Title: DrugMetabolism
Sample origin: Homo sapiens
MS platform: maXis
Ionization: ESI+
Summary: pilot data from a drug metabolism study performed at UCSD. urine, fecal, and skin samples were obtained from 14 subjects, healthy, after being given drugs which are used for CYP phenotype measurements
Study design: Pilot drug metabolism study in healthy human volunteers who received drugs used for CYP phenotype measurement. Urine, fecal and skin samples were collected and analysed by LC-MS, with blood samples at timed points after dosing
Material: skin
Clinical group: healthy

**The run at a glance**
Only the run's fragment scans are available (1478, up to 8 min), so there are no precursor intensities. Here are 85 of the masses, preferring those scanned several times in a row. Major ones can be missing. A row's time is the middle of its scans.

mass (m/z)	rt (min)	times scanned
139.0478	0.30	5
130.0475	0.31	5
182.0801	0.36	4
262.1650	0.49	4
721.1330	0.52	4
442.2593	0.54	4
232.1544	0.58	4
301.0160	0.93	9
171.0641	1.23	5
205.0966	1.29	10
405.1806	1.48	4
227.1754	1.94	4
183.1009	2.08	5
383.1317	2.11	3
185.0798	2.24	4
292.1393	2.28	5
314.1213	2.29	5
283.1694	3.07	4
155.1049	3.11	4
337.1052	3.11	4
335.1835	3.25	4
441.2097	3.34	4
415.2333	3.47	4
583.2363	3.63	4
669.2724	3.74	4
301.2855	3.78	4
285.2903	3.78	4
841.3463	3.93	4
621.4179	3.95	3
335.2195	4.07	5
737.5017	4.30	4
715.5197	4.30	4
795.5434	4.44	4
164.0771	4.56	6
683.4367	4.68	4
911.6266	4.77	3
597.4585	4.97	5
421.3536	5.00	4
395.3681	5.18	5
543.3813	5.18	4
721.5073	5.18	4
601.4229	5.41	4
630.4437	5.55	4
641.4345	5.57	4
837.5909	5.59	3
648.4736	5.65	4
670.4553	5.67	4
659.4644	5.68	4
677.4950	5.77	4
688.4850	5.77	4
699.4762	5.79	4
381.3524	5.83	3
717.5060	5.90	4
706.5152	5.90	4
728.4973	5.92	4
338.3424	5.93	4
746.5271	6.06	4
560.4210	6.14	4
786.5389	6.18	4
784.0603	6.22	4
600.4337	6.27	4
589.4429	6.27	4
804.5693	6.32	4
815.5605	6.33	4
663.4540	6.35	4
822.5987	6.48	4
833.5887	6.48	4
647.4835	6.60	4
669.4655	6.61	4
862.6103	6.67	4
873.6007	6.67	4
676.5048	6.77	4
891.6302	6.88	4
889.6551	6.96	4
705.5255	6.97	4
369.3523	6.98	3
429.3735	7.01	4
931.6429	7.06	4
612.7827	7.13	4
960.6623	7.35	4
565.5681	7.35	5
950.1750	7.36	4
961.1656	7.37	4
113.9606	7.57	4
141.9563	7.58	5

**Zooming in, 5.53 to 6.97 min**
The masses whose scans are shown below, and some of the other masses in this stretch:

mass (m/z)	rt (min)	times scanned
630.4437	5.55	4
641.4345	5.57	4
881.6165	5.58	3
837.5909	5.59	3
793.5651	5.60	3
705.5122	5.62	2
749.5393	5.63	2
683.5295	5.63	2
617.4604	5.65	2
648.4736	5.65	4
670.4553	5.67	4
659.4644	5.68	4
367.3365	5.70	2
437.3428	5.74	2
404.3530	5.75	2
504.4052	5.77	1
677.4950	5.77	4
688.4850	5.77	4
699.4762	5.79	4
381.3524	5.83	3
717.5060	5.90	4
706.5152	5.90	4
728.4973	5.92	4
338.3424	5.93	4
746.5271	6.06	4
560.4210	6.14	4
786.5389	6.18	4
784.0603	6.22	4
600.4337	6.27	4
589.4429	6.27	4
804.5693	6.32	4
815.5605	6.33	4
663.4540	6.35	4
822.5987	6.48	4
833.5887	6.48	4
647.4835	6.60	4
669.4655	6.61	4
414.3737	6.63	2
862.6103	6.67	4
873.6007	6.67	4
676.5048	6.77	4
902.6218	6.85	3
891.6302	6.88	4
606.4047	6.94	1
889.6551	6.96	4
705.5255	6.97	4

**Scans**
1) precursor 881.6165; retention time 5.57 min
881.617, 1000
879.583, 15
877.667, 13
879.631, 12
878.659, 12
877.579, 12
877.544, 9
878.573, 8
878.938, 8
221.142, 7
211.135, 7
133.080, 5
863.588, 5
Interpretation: Tentative composition C44H90NaO15+. This ion alone may not settle the call.

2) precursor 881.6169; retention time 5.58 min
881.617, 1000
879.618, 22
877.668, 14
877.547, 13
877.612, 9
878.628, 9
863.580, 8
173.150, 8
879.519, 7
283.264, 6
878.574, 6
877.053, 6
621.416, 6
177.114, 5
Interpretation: Tentative composition C44H90NaO15+. This ion alone may not settle the call.

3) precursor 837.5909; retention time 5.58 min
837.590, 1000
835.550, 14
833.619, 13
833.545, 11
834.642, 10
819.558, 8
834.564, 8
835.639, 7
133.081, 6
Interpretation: Tentative composition C42H86NaO14+. This ion alone may not settle the call.

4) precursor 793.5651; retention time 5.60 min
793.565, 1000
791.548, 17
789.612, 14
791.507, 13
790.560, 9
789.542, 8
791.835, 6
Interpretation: Tentative composition C40H82NaO13+. This ion alone may not settle the call.

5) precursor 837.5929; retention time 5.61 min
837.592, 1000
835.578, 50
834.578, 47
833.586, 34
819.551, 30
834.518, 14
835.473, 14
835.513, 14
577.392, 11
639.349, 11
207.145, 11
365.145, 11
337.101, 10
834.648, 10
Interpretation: Tentative composition C42H86NaO14+. This ion alone may not settle the call.

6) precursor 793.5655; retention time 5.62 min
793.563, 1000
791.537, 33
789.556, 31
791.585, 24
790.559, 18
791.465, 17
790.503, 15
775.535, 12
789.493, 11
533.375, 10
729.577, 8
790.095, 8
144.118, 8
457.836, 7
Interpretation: The ion is C40H82NaO13+. This ion alone may not settle the call.

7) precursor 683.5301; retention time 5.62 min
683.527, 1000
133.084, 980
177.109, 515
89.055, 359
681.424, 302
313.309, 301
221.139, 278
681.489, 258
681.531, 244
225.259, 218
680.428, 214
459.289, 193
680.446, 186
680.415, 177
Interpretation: Likely CCCCCCCCCCCCCCCCOCCOCCOCCOCCOCCOCCOCCOCCOCCOCCO or a close isomer (C36H74O11, [M+H]+).

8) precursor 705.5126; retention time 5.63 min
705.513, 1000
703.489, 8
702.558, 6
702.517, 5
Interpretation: Comes out with scan 7, and the two masses fit one molecule, C36H74O11, as [M+H]+ there and [M+Na]+ here. So this ion is probably C36H74NaO11+.

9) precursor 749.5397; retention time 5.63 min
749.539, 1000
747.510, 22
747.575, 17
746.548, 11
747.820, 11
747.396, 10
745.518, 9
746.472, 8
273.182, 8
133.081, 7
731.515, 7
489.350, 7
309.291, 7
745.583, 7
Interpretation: The ion is C38H78NaO12+. This ion alone may not settle the call.

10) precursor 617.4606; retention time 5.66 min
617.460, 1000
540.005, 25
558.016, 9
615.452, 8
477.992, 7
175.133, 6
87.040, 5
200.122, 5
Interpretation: Tentative composition C32H66NaO9+. This ion alone may not settle the call.

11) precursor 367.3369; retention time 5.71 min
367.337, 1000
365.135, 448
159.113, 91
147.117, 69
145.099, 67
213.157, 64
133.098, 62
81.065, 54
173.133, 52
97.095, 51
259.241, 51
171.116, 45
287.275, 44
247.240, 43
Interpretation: Tentative composition C27H43+.

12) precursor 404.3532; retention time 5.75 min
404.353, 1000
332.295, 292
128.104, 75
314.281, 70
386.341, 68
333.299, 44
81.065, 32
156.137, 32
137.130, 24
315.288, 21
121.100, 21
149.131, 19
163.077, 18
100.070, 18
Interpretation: Tentative composition C26H46NO2+.
Fragment ions:
404.353 precursor
386.341 C26H44NO+
332.295 C22H38NO+
314.281 C22H36N+
156.137 C9H18NO+
149.131 C11H17+
121.100 C9H13+
Possible structures for C26H45NO2 [M+H]+ (probability):
CC(O)(C1CCCCN1)C1CCC2C3CCC4CC(O)CCC4(C)C3CCC21C 16%
CC(CCC(=O)N(C)C)C1CCC2C3CCC4CC(O)CCC4(C)C3CCC12C 8%
not listed 76%

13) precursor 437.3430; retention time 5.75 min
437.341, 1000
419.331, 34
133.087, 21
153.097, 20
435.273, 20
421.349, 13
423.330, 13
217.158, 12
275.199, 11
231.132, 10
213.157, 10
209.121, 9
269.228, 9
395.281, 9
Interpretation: Tentative composition C30H45O2+. A better scan would help confirm this.

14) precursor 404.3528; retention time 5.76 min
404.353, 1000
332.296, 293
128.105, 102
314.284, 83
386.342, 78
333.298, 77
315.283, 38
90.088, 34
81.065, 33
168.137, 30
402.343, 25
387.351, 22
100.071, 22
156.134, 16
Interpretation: Tentative composition C26H46NO2+.
Fragment ions:
404.353 precursor
386.342 C26H44NO+
332.296 C22H38NO+
314.284 C22H36N+
168.137 C10H18NO+
128.105 C7H14NO+
Possible structures for C26H45NO2 [M+H]+ (probability):
CC(O)(C1CCCCN1)C1CCC2C3CCC4CC(O)CCC4(C)C3CCC21C 16%
CC(CCC(=O)N(C)C)C1CCC2C3CCC4CC(O)CCC4(C)C3CCC12C 8%
not listed 76%

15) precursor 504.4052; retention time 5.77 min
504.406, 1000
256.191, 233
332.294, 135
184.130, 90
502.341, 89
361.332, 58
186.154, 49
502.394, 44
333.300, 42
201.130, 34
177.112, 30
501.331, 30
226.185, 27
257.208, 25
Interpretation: Tentative composition C31H54NO4+. This ion alone may not settle the call.
Fragment ions:
504.406 precursor
332.294 C22H38NO+
257.208 C15H29O3+
256.191 C14H26NO3+

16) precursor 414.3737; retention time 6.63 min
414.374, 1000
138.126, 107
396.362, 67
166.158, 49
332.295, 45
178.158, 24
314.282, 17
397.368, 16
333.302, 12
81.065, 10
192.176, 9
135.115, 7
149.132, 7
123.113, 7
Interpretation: Tentative composition C28H48NO+.
Fragment ions:
414.374 precursor
396.362 C28H46N+
332.295 C22H38NO+
314.282 C22H36N+
178.158 C12H20N+
166.158 C11H20N+
149.132 C11H17+
138.126 C9H16N+
135.115 C10H15+
Possible structures for C28H47NO [M+H]+ (probability):
CC1CCC2(NC1)OC1CC3C4CCC5CC(C)CCC5(C)C4CCC3(C)C1C2C 10%
not listed 90%

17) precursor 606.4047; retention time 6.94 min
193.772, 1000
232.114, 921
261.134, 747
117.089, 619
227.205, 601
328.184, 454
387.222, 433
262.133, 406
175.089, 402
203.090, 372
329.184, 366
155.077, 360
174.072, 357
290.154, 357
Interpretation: Unknown.

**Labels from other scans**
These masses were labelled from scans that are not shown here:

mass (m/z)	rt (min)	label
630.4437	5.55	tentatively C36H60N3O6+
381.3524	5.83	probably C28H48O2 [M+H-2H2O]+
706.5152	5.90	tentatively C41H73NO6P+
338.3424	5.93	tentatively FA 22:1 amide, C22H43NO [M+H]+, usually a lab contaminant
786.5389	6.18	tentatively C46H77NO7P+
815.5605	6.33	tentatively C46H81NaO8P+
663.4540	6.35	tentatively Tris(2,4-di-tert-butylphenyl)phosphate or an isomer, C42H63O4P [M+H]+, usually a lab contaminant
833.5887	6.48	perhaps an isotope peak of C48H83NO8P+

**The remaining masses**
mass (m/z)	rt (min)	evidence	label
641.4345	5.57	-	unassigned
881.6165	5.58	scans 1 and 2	tentatively C44H90NaO15+
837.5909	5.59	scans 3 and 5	tentatively C42H86NaO14+
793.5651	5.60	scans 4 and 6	tentatively C40H82NaO13+
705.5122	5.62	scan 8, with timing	probably [M+Na]+ of the molecule that gives 683.5295 (C36H74O11), usually a lab contaminant
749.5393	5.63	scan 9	probably C38H78NaO12+
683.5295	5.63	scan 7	likely CCCCCCCCCCCCCCCCOCCOCCOCCOCCOCCOCCOCCOCCOCCOCCO or an isomer, C36H74O11 [M+H]+, usually a lab contaminant
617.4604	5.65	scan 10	tentatively C32H66NaO9+
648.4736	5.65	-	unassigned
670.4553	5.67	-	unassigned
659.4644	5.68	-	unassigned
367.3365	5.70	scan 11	tentatively C27H43+
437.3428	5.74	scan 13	tentatively C30H45O2+
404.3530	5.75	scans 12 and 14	tentatively C26H46NO2+
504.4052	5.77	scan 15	tentatively C31H54NO4+
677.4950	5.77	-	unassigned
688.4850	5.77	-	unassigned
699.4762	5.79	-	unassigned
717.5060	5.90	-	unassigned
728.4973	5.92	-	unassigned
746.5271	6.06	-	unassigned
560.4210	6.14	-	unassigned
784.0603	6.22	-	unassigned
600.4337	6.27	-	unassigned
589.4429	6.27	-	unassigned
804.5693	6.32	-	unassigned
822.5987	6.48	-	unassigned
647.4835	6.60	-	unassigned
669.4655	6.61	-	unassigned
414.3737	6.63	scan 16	tentatively C28H48NO+
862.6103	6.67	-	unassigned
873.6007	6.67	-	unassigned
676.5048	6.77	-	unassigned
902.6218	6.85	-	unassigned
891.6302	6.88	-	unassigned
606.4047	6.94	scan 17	unassigned
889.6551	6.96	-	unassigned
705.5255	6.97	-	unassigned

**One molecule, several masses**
- At 5.63 min, 2 masses probably come from one molecule, likely CCCCCCCCCCCCCCCCOCCOCCOCCOCCOCCOCCOCCOCCOCCOCCO or an isomer (C36H74O11), usually a lab contaminant: 683.5295 [M+H]+ and 705.5122 [M+Na]+.